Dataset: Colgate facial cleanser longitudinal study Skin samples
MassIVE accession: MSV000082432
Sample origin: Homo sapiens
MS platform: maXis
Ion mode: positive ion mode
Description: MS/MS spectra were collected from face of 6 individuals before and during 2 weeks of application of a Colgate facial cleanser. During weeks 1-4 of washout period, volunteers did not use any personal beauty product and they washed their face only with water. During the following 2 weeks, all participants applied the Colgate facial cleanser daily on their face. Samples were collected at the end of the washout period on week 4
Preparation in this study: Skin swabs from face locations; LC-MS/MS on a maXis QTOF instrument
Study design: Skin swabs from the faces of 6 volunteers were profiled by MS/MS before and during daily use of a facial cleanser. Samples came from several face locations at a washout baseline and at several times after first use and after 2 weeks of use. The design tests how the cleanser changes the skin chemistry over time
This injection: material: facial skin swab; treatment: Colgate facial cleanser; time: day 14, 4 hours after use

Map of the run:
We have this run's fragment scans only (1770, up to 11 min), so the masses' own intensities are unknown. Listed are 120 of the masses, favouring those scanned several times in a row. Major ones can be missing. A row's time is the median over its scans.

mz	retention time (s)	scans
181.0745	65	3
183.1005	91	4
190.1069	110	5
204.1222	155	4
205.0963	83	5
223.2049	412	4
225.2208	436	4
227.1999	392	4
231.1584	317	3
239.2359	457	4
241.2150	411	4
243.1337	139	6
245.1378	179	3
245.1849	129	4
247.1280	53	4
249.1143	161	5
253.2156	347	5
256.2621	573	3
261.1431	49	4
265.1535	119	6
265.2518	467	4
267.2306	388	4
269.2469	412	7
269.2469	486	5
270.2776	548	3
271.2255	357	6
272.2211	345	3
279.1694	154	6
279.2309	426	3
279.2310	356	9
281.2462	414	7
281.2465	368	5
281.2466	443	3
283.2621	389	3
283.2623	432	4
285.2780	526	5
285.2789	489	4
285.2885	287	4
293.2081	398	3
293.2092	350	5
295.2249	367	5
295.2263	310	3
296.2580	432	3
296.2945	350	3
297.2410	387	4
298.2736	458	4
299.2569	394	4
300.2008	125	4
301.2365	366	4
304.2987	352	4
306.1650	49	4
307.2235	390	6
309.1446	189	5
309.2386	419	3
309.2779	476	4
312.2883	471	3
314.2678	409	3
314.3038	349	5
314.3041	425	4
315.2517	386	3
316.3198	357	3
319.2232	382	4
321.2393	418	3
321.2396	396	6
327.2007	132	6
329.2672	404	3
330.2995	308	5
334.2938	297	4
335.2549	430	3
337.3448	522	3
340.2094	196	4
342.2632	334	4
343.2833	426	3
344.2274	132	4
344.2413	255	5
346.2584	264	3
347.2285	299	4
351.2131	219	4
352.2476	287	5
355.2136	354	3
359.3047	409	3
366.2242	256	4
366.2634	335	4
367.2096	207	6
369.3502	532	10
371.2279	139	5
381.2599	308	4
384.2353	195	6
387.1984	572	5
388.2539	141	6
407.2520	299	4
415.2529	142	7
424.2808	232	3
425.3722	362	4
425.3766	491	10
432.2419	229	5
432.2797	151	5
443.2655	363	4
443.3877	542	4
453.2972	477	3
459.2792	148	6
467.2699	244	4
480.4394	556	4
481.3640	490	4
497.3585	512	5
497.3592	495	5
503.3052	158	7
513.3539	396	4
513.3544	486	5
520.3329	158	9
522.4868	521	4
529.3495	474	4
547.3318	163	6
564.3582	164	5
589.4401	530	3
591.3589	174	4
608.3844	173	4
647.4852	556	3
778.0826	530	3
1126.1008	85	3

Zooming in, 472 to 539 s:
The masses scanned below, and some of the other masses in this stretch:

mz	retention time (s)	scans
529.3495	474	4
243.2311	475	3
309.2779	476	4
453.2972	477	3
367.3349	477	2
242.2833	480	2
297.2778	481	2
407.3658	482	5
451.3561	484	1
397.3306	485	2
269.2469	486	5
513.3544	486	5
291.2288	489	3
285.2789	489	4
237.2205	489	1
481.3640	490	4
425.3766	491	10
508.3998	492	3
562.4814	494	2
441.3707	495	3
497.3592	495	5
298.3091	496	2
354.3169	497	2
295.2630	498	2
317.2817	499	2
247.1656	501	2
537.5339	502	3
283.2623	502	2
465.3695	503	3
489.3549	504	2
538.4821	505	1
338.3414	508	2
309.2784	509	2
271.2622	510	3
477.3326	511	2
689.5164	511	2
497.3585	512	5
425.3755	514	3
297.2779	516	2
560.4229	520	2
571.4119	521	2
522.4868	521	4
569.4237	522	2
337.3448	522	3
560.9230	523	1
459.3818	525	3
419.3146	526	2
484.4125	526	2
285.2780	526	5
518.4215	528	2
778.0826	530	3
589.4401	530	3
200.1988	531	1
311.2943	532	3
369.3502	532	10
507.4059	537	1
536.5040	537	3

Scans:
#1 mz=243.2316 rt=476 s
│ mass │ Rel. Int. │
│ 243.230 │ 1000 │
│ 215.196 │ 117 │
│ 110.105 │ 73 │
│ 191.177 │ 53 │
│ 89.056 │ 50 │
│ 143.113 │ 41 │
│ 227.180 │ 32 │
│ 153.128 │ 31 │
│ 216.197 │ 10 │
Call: Best ion formula, uncertain: C15H31O2+.

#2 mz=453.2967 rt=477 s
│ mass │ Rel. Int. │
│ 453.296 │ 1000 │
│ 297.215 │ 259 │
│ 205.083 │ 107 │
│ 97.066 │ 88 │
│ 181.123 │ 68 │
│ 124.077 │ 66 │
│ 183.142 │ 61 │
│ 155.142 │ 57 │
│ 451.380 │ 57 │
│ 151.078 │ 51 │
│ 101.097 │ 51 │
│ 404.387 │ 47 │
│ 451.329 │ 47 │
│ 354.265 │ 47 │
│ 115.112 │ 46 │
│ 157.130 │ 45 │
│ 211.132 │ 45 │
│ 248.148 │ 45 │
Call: Small ions: 124.077 C7H10NO+, 101.097 C6H13O+.

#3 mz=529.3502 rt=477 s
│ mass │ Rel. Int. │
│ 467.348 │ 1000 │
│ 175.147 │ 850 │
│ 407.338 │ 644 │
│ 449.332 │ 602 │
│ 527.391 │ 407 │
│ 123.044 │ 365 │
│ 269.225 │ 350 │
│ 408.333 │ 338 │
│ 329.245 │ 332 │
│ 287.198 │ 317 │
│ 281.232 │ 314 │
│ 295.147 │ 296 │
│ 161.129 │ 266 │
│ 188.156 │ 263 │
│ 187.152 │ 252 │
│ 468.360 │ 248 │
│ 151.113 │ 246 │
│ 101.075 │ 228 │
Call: Best ion formula, uncertain: C30H50NaO6+. A better scan would help confirm this.
Assigned peaks:
m/z 467.348 C29H48NaO3+
m/z 407.338 C22H47O6+
m/z 151.113 C10H15O+
m/z 123.044 C7H7O2+

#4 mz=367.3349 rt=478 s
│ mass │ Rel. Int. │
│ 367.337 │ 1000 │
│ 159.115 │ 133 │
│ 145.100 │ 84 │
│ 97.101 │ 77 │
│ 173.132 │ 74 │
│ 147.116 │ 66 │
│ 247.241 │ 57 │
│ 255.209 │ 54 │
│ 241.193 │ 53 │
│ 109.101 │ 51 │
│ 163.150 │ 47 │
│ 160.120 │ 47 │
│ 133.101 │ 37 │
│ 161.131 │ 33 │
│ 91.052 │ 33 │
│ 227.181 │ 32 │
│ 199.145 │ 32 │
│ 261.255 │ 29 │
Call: Ion formula C27H43+; adduct and structure open. Likely class: Steroids and steroid derivatives.
Ranked candidates for C27H42 [M+H]+:
CC(C)CCCC(C)C1CCC2C3=CC=C4C=CCCC4(C)C3CCC21C 16%
something else 84%
Assigned peaks:
m/z 367.337 precursor
m/z 255.209 C19H27+
m/z 247.241 C18H31+
m/z 241.193 C18H25+
m/z 227.181 C17H23+
m/z 173.132 C13H17+
m/z 161.131 C12H17+
m/z 147.116 C11H15+
m/z 145.100 C11H13+
m/z 133.101 C10H13+
m/z 109.101 C8H13+
m/z 97.101 C7H13+

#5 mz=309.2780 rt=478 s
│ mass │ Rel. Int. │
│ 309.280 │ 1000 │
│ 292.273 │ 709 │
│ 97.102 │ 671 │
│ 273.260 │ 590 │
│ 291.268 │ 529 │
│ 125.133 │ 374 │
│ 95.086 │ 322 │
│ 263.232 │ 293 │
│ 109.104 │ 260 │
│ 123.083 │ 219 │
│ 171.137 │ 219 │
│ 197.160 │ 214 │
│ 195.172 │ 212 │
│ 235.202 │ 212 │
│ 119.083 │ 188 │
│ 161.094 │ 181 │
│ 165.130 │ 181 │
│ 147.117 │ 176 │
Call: Ion formula C20H37O2+; adduct and structure open.

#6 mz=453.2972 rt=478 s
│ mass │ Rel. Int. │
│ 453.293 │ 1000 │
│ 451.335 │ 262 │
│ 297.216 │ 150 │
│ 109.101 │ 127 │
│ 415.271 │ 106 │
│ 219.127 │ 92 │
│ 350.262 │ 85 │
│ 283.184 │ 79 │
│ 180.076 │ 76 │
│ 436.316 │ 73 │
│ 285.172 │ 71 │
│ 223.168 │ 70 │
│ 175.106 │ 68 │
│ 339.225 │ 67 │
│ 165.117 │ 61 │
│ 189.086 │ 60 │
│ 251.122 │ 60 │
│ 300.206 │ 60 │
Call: Best ion formula, uncertain: C27H42NaO4+.

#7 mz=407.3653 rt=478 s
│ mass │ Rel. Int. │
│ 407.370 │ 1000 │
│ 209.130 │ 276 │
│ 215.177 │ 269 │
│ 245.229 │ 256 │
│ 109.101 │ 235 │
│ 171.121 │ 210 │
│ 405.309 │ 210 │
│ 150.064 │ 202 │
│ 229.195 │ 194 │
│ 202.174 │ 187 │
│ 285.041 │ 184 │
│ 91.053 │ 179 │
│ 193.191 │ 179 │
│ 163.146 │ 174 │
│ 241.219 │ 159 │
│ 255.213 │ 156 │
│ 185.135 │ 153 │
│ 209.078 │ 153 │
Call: Best ion formula, uncertain: C30H47+. A better scan would help confirm this. Much of the strong signal is not assigned to this ion.

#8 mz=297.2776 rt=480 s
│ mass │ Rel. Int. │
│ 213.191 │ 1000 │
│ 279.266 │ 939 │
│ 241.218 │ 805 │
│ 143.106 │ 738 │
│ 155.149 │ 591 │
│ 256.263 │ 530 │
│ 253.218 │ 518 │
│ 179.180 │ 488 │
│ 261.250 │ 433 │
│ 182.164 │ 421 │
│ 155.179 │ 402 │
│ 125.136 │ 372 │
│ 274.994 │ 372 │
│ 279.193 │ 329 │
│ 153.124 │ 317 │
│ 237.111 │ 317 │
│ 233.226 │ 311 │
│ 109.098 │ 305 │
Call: Neutral losses: H2O to 279.266. Small ions: 155.179 C11H23+.

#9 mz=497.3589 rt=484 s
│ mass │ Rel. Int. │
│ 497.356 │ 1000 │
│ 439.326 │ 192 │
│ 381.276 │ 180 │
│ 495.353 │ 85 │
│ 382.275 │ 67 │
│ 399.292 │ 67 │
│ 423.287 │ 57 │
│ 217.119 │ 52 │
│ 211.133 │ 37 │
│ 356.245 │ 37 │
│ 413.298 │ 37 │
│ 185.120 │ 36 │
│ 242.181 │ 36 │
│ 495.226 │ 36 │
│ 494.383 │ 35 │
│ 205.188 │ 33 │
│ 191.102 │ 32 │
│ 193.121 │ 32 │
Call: Best ion formula, uncertain: C30H50NaO4+. A better scan would help confirm this.

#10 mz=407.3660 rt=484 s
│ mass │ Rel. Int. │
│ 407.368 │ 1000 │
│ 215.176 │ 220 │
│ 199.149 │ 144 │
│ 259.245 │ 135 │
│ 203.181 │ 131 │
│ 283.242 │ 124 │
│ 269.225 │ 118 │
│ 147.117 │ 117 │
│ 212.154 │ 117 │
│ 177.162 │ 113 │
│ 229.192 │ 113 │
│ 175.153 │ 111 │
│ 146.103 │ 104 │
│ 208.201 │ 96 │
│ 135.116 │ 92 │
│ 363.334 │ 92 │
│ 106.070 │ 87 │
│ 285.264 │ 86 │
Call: Best ion formula, uncertain: C30H47+. A better scan would help confirm this.

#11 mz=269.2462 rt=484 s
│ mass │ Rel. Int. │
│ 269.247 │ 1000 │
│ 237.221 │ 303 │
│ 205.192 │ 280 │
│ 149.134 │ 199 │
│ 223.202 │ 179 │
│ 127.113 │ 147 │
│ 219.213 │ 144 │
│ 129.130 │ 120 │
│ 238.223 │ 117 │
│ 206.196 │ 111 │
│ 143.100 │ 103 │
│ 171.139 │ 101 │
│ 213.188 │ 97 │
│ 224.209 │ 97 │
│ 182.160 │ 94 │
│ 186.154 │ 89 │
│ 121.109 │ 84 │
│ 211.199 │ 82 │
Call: Best ion formula, uncertain: C17H33O2+.

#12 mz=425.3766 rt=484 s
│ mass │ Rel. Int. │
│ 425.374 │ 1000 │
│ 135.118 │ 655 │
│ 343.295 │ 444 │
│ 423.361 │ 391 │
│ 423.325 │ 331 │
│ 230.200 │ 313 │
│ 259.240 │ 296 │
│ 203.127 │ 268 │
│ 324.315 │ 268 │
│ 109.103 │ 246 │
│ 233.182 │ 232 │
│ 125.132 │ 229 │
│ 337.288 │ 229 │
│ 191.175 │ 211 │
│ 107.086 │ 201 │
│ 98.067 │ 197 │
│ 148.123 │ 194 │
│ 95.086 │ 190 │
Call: Best ion formula, uncertain: C30H49O+. Much of the strong signal is not assigned to this ion.

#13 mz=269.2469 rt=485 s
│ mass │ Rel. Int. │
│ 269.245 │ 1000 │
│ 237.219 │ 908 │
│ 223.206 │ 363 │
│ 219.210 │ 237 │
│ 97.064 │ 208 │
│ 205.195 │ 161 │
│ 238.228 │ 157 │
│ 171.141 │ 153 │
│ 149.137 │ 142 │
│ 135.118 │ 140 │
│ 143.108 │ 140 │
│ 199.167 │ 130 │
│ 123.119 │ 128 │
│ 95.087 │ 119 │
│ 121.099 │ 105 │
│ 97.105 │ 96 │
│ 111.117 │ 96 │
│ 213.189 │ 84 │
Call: Tentatively the lipid FA 16:1 methyl ester (C17H32O2, [M+H]+).
Assigned peaks:
m/z 269.245 precursor
m/z 237.219 C16H29O+
m/z 223.206 C15H27O+
m/z 219.210 C16H27+
m/z 205.195 C15H25+
m/z 111.117 C8H15+
m/z 97.064 C6H9O+

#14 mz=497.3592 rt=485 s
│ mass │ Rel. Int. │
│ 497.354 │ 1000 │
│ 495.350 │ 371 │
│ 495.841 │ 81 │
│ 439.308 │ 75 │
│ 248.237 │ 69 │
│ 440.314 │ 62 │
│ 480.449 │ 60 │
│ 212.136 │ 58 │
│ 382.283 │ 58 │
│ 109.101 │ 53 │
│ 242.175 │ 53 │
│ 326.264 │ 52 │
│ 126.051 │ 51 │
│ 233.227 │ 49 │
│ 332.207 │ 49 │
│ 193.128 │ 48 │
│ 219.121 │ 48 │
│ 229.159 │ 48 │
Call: Small ions: 109.101 C8H13+.

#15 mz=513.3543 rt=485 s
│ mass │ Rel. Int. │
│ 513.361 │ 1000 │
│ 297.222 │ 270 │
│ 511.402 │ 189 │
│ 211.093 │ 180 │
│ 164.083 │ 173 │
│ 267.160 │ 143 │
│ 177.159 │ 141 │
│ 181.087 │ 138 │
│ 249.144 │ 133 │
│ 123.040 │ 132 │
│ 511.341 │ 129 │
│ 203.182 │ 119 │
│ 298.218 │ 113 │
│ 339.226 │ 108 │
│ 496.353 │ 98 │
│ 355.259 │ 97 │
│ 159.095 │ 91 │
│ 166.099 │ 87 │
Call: Best ion formula, uncertain: C32H49O5+. A better scan would help confirm this.

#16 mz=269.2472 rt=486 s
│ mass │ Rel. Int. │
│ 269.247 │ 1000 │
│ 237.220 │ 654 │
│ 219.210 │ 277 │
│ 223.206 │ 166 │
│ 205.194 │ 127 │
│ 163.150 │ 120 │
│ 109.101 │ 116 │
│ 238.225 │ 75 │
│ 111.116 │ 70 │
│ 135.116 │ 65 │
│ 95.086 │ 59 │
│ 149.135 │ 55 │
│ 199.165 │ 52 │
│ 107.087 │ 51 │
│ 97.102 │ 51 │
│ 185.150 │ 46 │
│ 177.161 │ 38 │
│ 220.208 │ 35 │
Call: Tentatively the lipid FA 16:1 methyl ester (C17H32O2, [M+H]+).
Assigned peaks:
m/z 269.247 precursor
m/z 237.220 C16H29O+
m/z 223.206 C15H27O+
m/z 219.210 C16H27+
m/z 205.194 C15H25+
m/z 135.116 C10H15+
m/z 111.116 C8H15+
m/z 109.101 C8H13+
m/z 95.086 C7H11+

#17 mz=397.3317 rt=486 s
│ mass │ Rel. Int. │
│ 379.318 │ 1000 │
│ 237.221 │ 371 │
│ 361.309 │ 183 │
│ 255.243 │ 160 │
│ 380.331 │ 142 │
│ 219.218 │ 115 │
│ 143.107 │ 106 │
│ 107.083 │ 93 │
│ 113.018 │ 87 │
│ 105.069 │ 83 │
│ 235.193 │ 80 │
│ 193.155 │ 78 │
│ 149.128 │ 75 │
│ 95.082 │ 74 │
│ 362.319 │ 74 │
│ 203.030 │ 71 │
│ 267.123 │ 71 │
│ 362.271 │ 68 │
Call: Likely formula C24H44O4 ([M+H]+, ion C24H45O4+).
Assigned peaks:
m/z 379.318 C24H43O3+
m/z 361.309 C24H41O2+
m/z 237.221 C16H29O+
m/z 143.107 C8H15O2+
m/z 105.069 C8H9+

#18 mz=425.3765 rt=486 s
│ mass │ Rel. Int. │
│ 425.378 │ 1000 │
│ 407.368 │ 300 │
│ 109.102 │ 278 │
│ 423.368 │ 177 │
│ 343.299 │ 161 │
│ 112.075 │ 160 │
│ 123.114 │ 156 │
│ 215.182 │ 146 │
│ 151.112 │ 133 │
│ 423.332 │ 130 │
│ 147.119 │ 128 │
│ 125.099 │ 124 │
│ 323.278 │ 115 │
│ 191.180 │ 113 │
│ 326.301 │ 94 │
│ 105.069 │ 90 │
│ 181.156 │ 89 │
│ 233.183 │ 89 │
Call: Ion formula C30H49O+; adduct and structure open.

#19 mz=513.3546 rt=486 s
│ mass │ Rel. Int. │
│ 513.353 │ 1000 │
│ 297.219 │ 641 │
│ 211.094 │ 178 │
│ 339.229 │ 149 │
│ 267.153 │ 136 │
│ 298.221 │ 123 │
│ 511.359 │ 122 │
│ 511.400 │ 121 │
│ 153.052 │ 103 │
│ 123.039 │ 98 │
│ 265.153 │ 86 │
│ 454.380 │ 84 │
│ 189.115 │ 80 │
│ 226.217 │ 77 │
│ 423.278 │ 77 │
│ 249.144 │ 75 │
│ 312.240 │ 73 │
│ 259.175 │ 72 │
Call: Best ion formula, uncertain: C32H49O5+. A better scan would help confirm this.

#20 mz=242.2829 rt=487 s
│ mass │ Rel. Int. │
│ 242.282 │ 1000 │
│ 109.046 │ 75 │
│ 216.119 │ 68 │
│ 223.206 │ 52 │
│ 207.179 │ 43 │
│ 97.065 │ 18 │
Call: Best ion formula, uncertain: C16H36N+.

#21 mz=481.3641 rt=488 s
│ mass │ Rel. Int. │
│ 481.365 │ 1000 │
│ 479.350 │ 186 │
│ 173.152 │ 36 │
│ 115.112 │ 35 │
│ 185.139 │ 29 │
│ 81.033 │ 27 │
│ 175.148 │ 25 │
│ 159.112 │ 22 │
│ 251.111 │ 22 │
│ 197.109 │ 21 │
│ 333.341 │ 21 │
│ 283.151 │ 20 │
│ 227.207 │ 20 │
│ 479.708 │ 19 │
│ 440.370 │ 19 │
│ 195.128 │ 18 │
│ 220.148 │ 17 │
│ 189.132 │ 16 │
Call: Unassigned.

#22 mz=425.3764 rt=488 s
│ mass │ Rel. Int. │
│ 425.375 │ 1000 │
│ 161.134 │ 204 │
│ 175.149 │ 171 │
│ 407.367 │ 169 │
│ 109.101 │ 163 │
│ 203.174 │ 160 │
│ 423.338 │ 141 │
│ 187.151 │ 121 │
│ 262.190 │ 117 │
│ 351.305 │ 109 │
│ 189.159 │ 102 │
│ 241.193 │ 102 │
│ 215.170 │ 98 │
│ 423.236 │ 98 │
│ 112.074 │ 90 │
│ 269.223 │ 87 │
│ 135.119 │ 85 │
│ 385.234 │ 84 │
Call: Best ion formula, uncertain: C30H49O+.

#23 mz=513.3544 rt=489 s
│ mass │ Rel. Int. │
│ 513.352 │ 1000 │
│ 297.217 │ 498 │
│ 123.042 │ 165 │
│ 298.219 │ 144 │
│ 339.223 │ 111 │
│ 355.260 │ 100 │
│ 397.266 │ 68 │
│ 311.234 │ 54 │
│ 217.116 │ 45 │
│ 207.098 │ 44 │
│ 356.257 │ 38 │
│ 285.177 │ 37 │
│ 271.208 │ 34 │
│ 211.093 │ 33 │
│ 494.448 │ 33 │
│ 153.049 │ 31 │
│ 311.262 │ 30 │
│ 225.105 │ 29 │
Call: Best ion formula, uncertain: C32H49O5+. A better scan would help confirm this.

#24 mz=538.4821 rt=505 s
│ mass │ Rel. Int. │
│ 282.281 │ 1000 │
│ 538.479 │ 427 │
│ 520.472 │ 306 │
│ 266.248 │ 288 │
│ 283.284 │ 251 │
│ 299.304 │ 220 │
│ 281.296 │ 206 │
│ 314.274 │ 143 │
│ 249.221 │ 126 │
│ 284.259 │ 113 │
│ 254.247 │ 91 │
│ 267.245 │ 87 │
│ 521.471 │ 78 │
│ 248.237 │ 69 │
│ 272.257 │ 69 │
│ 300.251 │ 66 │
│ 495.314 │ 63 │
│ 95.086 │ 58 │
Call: Ion formula C33H64NO4+; adduct and structure open.
Assigned peaks:
m/z 538.479 precursor
m/z 520.472 C33H62NO3+
m/z 300.251 C17H34NO3+
m/z 284.259 C17H34NO2+
m/z 282.281 C18H36NO+
m/z 272.257 C16H34NO2+
m/z 266.248 C17H32NO+
m/z 254.247 C16H32NO+
m/z 249.221 C17H29O+
m/z 248.237 C17H30N+
m/z 95.086 C7H11+

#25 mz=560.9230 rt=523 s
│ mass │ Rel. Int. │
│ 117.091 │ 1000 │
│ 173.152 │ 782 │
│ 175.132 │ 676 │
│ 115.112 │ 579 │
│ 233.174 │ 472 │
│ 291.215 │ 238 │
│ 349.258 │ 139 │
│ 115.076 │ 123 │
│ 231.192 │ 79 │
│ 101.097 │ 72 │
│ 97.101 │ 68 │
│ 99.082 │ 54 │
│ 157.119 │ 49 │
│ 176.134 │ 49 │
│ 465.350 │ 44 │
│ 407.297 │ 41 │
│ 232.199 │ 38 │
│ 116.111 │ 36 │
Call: Small ions: 101.097 C6H13O+, 97.101 C7H13+.

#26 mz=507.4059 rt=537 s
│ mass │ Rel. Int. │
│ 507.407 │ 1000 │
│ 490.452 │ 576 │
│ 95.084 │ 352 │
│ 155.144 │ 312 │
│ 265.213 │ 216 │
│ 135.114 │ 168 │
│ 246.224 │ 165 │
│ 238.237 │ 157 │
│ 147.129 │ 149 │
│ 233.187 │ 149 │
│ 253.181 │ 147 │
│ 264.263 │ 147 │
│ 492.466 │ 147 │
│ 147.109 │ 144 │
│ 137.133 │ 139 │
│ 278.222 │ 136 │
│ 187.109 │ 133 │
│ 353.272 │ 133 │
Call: Small ions: 155.144 C10H19O+, 137.133 C10H17+.

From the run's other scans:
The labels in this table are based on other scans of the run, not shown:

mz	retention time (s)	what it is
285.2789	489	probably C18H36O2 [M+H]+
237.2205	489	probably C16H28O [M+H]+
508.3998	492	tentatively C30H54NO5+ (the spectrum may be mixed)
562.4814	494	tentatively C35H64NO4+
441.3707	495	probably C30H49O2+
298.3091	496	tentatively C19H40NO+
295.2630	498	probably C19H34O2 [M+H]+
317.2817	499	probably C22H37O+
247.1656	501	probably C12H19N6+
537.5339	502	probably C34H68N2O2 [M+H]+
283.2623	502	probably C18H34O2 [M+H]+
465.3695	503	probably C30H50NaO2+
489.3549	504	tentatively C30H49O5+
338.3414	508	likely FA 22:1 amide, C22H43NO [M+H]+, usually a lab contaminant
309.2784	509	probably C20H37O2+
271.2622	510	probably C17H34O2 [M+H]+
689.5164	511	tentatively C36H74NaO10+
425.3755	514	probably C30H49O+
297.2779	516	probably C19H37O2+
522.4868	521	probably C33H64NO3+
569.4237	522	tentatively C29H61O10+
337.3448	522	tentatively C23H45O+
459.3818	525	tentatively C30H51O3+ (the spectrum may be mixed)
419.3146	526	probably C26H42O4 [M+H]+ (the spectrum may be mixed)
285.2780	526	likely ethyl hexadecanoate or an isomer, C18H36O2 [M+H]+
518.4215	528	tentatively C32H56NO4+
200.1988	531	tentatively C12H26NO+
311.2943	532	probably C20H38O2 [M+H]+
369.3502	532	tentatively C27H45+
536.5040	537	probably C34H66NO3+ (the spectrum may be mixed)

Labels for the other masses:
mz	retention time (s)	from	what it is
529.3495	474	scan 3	tentatively C30H50NaO6+
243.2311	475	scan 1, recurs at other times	tentatively C15H31O2+ (perhaps background, or a peak's tail)
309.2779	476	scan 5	probably C20H37O2+
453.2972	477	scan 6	tentatively C27H42NaO4+
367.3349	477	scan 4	C27H43+
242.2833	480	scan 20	tentatively C16H36N+
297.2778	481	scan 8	unknown
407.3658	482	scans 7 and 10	tentatively C30H47+ (the spectrum may be mixed)
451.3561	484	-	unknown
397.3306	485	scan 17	probably C24H44O4 [M+H]+
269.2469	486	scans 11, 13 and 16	tentatively FA 16:1 methyl ester, C17H32O2 [M+H]+
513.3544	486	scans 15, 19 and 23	tentatively C32H49O5+
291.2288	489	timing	probably [M+Na]+ of the molecule that gives 269.2469 (tentatively FA 16:1 methyl ester)
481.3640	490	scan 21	unknown
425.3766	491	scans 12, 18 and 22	tentatively C30H49O+ (the spectrum may be mixed)
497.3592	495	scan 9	tentatively C30H50NaO4+
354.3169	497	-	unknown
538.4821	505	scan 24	C33H64NO4+
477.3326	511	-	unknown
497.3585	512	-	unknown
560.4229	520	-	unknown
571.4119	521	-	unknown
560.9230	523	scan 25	unknown
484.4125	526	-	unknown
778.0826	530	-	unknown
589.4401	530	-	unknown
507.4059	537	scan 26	unknown

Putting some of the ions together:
- At 486 s, 2 masses probably come from one molecule, tentatively FA 16:1 methyl ester (C17H32O2): 269.2469 [M+H]+ and 291.2288 [M+Na]+.